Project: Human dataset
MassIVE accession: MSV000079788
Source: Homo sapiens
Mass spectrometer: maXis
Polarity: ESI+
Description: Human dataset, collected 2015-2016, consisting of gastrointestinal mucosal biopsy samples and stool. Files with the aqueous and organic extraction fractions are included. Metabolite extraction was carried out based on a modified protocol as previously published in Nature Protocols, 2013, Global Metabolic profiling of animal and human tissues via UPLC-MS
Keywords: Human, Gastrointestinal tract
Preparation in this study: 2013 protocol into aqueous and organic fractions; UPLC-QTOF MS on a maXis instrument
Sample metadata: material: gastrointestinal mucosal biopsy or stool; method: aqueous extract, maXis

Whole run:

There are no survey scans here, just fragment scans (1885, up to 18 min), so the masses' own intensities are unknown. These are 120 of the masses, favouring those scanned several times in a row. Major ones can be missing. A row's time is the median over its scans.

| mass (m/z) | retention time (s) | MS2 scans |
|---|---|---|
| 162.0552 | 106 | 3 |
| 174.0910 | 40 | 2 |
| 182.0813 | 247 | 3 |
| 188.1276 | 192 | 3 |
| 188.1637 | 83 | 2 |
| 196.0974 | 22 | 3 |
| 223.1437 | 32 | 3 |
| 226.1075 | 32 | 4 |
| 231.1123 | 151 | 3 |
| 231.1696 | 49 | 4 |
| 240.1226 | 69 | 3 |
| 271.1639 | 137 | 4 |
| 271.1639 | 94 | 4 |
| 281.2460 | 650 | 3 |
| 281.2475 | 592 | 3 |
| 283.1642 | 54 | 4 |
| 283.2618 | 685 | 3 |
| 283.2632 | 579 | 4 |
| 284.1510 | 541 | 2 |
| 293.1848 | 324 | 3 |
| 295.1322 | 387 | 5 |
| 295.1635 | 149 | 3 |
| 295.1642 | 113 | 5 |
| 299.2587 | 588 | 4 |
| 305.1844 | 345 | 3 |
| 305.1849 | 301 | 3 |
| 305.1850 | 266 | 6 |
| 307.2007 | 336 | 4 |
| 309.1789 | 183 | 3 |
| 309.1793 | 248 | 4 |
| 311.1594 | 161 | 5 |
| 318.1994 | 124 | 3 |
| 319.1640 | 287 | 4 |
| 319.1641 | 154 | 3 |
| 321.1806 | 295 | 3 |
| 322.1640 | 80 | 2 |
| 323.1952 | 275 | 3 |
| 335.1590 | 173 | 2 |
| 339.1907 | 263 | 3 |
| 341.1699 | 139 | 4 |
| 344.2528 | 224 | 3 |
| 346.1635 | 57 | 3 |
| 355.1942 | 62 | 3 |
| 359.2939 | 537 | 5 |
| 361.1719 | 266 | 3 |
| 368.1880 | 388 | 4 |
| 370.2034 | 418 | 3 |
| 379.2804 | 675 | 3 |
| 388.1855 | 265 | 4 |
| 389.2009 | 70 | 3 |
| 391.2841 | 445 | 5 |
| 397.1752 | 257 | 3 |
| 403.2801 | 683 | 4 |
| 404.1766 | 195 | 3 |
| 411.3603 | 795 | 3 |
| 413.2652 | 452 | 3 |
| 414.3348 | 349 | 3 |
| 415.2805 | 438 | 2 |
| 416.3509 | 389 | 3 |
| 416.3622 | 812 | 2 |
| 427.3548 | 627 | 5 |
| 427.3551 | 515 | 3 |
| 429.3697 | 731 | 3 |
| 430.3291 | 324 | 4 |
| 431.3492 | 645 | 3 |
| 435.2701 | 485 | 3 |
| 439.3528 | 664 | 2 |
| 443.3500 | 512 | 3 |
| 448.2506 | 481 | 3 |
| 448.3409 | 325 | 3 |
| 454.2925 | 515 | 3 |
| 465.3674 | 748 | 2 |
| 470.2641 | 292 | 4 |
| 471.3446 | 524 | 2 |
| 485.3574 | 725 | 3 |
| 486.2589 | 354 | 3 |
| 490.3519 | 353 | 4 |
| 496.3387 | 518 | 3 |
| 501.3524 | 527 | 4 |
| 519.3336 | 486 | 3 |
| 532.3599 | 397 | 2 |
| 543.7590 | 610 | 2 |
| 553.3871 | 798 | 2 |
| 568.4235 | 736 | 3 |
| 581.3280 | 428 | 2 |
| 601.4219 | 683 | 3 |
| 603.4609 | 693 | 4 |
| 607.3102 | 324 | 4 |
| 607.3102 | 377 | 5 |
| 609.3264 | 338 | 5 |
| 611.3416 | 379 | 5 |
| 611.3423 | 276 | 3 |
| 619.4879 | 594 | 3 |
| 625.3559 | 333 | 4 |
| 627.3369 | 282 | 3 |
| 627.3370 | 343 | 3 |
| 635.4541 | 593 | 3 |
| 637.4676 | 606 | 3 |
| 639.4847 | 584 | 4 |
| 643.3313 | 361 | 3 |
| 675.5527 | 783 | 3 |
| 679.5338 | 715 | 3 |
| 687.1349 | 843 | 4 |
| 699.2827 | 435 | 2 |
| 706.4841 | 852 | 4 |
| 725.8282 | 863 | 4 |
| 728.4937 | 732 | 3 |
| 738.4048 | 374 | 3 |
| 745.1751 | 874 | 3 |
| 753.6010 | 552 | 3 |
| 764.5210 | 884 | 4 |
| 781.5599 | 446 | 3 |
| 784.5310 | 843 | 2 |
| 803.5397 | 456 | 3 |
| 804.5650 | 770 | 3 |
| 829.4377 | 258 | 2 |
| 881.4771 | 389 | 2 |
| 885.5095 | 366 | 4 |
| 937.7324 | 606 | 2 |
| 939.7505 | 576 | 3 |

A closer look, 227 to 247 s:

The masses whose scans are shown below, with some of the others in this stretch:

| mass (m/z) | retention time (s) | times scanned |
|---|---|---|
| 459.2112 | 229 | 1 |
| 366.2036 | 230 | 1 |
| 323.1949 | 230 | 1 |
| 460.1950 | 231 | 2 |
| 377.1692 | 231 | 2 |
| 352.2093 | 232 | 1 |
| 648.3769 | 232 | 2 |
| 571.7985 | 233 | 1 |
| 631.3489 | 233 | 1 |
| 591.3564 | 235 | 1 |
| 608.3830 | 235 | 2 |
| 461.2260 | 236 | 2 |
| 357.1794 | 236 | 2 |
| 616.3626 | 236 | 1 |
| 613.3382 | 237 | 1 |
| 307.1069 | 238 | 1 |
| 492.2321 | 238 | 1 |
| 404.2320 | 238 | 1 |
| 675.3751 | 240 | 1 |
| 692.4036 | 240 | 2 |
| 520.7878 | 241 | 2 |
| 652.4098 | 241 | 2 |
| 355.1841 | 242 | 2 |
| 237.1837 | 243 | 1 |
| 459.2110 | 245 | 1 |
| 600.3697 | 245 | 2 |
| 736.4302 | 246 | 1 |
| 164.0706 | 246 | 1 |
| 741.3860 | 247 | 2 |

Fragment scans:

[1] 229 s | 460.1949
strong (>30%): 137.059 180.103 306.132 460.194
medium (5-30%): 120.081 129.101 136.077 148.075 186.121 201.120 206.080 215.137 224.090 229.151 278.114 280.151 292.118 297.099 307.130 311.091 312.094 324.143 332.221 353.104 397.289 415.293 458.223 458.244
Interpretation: By mass alone: 120.081 C8H10N+. Possible markers: 120.081 (phenylalanine immonium).

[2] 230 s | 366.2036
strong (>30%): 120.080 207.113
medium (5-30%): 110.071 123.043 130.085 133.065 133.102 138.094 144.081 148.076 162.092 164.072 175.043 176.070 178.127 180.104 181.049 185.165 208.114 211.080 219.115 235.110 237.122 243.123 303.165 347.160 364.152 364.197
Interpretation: Best ion formula, uncertain: C18H28N3O5+. A better scan would help confirm this. Estimated probability 0.74.
Structure candidates for C18H27N3O5 [M+H]+, most likely first: 0.04 CC(C)CC(NC(=O)C(Cc1ccccc1)NC(=O)C(O)CN)C(=O)O; 0.03 Ser-Phe-Leu, CC(C)CC(NC(=O)C(Cc1ccccc1)NC(=O)C(N)CO)C(=O)O; 0.03 Ser-Phe-Ile, CCC(C)C(NC(=O)C(Cc1ccccc1)NC(=O)C(N)CO)C(=O)O; 0.90 something else
Assigned peaks: 110.071 C5H8N3+; 120.080 C8H10N+; 123.043 C5H5N3O+•; 133.065 C9H9O+; 133.102 C10H13+; 144.081 C10H10N+; 148.076 C9H10NO+; 162.092 C10H12NO+; 176.070 C10H10NO2+ (C8H18N2O3 lost); 181.049 C9H9O4+ (C9H19N3O lost); 185.165 C10H21N2O+ (C8H7NO4 lost); 207.113 C11H15N2O2+ (C7H13NO3 lost); 235.110 C15H13N3+•; 237.122 C12H17N2O3+ (C6H11NO2 lost); 243.123 C12H19O5+ (C6H9N3 lost)

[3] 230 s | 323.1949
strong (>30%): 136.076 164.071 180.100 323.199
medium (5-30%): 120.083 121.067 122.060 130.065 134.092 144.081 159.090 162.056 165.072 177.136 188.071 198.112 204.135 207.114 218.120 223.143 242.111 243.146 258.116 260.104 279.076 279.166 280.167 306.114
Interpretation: Best ion formula, uncertain: C17H27N2O4+.

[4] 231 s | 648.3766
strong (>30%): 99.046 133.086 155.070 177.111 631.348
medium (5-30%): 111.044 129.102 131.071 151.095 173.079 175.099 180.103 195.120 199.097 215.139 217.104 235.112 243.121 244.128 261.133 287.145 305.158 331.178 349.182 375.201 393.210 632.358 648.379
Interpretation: Ion C28H58NO15+, likely [M+NH4]+ of C28H54O15; structure open. Estimated probability 0.89.
Structure candidates for C28H54O15 [M+NH4]+, most likely first: 0.08 OCCOCCOCCOCCOCCOCCOC1COC2C(OCCOCCOCCOCCOCCO)COC12 (in silico); 0.05 O=C(O)CCCCC(=O)OCCOCCOCCOCCOCCOCCOCCOCCOCCOCCOCCO; 0.87 something else
Assigned peaks: 111.044 C6H7O2+; 131.071 C6H11O3+; 133.086 C6H13O3+; 151.095 C6H15O4+; 155.070 C8H11O3+; 175.099 C11H13NO+•; 177.111 C8H17O4+; 180.103 C10H14NO2+; 199.097 C10H15O4+; 235.112 C17H15O+; 261.133 C12H21O6+; 305.158 C14H25O7+; 331.178 C19H25NO4+•; 349.182 C26H23N+•; 648.379 precursor

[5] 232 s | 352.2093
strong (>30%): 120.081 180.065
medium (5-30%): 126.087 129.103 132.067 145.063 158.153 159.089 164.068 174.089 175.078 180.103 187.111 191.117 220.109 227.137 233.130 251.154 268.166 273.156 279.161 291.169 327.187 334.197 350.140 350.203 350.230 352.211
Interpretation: Best ion formula, uncertain: C19H30NO5+.

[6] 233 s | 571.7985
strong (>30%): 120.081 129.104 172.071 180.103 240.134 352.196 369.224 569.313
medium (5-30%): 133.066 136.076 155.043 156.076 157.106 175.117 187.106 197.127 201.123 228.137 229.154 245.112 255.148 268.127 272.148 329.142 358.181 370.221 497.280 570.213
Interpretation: By mass alone: 172.071 C6H10N3O3+, 120.081 C8H10N+. Possible markers: 120.081 (phenylalanine immonium).

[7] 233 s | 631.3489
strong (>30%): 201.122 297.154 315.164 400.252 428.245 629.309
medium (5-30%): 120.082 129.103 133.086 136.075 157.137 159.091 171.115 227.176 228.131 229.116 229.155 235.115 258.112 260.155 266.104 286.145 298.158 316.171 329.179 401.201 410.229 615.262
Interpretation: Comes out with scan 4, and the two masses fit one molecule, C28H54O15, as [M+NH4]+ there and [M+H]+ here. Without that clue: By mass alone: 159.091 C10H11N2+, 129.103 C6H13N2O+, 120.082 C8H10N+. Possible markers: 159.091 (tryptophan immonium), 120.082 (phenylalanine immonium).

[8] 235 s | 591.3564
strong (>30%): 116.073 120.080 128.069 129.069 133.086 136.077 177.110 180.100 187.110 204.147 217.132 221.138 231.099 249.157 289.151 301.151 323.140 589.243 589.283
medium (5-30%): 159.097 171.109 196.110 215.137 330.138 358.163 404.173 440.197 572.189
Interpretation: By mass alone: 120.080 C8H10N+. Possible markers: 120.080 (phenylalanine immonium).

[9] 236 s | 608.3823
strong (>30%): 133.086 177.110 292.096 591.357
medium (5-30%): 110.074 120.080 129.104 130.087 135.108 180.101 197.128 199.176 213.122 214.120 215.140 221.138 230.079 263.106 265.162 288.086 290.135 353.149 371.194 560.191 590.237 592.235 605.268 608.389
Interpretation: [M+NH4]+ of C26H54O14: HO-PEG13-OH, OCCOCCOCCOCCOCCOCCOCCOCCOCCOCCOCCOCCOCCO.

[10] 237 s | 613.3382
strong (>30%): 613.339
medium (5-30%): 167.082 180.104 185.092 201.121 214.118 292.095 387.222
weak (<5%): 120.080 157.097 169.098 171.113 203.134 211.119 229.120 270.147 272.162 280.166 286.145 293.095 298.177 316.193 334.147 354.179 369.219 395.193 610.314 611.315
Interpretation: Elutes with scan 9, and together they fit one molecule, C26H54O14, as [M+NH4]+ there and [M+Na]+ here. Going by this scan only: By mass alone: 120.080 C8H10N+. Possible markers: 120.080 (phenylalanine immonium).

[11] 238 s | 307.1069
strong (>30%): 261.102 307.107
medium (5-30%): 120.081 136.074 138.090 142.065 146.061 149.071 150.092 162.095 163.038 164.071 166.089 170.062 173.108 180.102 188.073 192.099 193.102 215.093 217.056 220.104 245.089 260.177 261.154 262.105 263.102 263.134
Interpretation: Best ion formula, uncertain: C18H15N2O3+. Estimated probability 0.66.
Assigned peaks: 120.081 C8H10N+ (C10H5NO3 lost); 142.065 C10H8N+ (C8H7NO3 lost); 149.071 C8H9N2O+ (C10H6O2 lost); 163.038 C9H7O3+ (C9H8N2 lost); 164.071 C9H10NO2+ (C9H5NO lost); 193.102 C15H13+ (C3H2N2O3 lost); 261.102 C17H13N2O+ (CH2O2 lost); 307.107 precursor

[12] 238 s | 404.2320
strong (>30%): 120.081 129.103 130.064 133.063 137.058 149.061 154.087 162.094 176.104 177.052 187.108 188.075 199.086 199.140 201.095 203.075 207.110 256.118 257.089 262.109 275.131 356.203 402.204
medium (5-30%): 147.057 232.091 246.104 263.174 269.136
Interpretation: By mass alone: 154.087 C8H12NO2+, 120.081 C8H10N+. Possible markers: 120.081 (phenylalanine immonium).

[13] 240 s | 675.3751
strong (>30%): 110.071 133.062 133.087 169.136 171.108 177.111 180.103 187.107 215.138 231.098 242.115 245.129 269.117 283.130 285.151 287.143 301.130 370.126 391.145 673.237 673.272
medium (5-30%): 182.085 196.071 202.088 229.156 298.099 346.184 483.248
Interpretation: Best ion formula, uncertain: C30H59O16+. This ion alone may not settle the call. Much of the strong signal is not assigned to this ion.

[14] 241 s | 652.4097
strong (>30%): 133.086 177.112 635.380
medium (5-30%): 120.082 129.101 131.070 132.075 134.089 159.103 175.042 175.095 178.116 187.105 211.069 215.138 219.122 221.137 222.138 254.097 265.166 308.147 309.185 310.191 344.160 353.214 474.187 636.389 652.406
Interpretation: Tentatively HO-PEG14-OH, OCCOCCOCCOCCOCCOCCOCCOCCOCCOCCOCCOCCOCCOCCO (C28H58O15, [M+NH4]+). Estimated probability 0.50. Likely class: Organooxygen compounds.
Structure candidates for C28H58O15 [M+NH4]+, most likely first: 0.50 HO-PEG14-OH, OCCOCCOCCOCCOCCOCCOCCOCCOCCOCCOCCOCCOCCOCCO; 0.50 something else
Assigned peaks: 131.070 C6H11O3+; 133.086 C6H13O3+; 177.112 C8H17O4+; 219.122 C10H19O5+; 254.097 C19H12N+; 265.166 C12H25O6+; 309.185 C21H25O2+; 652.406 precursor

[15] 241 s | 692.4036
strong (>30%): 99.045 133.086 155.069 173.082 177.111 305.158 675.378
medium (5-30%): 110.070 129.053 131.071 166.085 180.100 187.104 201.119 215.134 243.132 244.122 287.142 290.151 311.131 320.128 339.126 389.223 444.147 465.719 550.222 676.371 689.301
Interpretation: Ion formula C30H62NO16+; adduct and structure open. A better scan would help confirm this.

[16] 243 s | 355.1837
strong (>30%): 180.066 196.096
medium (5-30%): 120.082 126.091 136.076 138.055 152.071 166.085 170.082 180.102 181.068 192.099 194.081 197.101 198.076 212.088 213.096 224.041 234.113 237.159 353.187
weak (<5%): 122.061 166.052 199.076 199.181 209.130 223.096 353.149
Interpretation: Best ion formula, uncertain: C17H27N2O6+. A better scan would help confirm this. Estimated probability 0.67.
Assigned peaks: 120.082 C8H10N+; 126.091 C7H12NO+; 136.076 C8H10NO+; 138.055 C7H8NO2+; 152.071 C8H10NO2+; 170.082 C8H12NO3+ (C9H15NO3 lost); 180.066 C9H10NO3+ (C8H17NO3 lost); 180.102 C10H14NO2+ (C7H13NO4 lost); 194.081 C10H12NO3+ (C7H15NO3 lost); 196.096 C10H14NO3+ (C7H13NO3 lost); 198.076 C9H12NO4+ (C8H15NO2 lost); 199.181 C11H23N2O+ (C6H4O5 lost); 209.130 C11H17N2O2+ (C6H10O4 lost); 223.096 C12H15O4+ (C5H12N2O2 lost); 234.113 C13H16NO3+ (C4H11NO3 lost); 237.159 C13H21N2O2+ (C4H6O4 lost)

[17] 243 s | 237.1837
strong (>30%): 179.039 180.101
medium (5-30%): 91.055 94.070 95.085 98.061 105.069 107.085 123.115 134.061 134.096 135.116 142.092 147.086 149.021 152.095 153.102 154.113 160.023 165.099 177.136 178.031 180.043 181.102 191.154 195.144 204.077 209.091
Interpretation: Best ion formula, uncertain: C15H25O2+. Much of the strong signal is not assigned to this ion.

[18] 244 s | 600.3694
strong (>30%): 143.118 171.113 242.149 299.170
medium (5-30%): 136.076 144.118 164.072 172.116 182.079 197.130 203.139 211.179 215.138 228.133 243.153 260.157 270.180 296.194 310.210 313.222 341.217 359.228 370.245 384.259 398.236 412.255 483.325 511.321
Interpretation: Ion C27H50N7O8+, likely [M+H]+ of C27H49N7O8; structure open. Estimated probability 0.91.
Assigned peaks: 136.076 C8H10NO+; 143.118 C7H15N2O+; 164.072 C9H10NO2+; 171.113 C8H15N2O2+; 203.139 C9H19N2O3+; 215.138 C10H19N2O3+; 270.180 C13H24N3O3+; 296.194 C10H26N5O5+; 359.228 C16H31N4O5+; 398.236 C13H32N7O7+; 412.255 C19H34N5O5+ (C8H16N2O3 lost); 511.321 C24H43N6O6+ (C3H7NO2 lost)

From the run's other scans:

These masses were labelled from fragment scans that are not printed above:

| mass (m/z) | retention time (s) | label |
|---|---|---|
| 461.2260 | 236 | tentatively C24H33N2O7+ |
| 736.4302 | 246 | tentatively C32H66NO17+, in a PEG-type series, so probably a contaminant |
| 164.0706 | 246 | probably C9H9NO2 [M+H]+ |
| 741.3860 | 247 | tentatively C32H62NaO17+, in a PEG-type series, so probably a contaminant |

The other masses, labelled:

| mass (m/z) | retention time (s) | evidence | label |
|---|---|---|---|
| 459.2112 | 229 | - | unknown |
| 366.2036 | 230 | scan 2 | tentatively C18H28N3O5+ |
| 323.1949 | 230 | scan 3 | tentatively C17H27N2O4+ |
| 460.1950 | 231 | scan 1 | unknown |
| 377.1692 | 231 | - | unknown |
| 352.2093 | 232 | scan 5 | tentatively C19H30NO5+ |
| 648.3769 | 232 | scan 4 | probably C28H54O15 [M+NH4]+, in a PEG-type series, so probably a contaminant |
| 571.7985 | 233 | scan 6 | unknown |
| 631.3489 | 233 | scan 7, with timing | probably [M+H]+ of the molecule that gives 648.3769 (C28H54O15), in a PEG-type series, so probably a contaminant |
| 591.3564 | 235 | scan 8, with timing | probably [M+H]+ of the molecule that gives 608.3830 (likely HO-PEG13-OH), usually a lab contaminant |
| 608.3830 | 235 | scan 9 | likely HO-PEG13-OH, C26H54O14 [M+NH4]+, usually a lab contaminant |
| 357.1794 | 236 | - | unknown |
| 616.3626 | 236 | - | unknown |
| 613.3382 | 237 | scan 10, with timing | probably [M+Na]+ of the molecule that gives 608.3830 (likely HO-PEG13-OH), usually a lab contaminant |
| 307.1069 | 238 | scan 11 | tentatively C18H15N2O3+ |
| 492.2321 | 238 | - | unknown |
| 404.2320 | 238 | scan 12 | unknown |
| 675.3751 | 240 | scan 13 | tentatively C30H59O16+ (the spectrum may be mixed) |
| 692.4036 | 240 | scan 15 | probably C30H62NO16+, in a PEG-type series, so probably a contaminant |
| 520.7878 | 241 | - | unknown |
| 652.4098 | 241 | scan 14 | tentatively HO-PEG14-OH, C28H58O15 [M+NH4]+, usually a lab contaminant |
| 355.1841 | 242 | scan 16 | tentatively C17H27N2O6+ |
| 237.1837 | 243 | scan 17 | tentatively C15H25O2+ (the spectrum may be mixed) |
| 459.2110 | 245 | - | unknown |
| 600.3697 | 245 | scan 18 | probably C27H49N7O8 [M+H]+ |

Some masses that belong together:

- At 232 s, 2 masses probably come from one molecule, C28H54O15, in a PEG-type series, so probably a contaminant: 648.3769 [M+NH4]+ and 631.3489 [M+H]+.
- At 235 s, 3 masses probably come from one molecule, likely HO-PEG13-OH (C26H54O14), usually a lab contaminant: 608.3830 [M+NH4]+, 591.3564 [M+H]+ and 613.3382 [M+Na]+.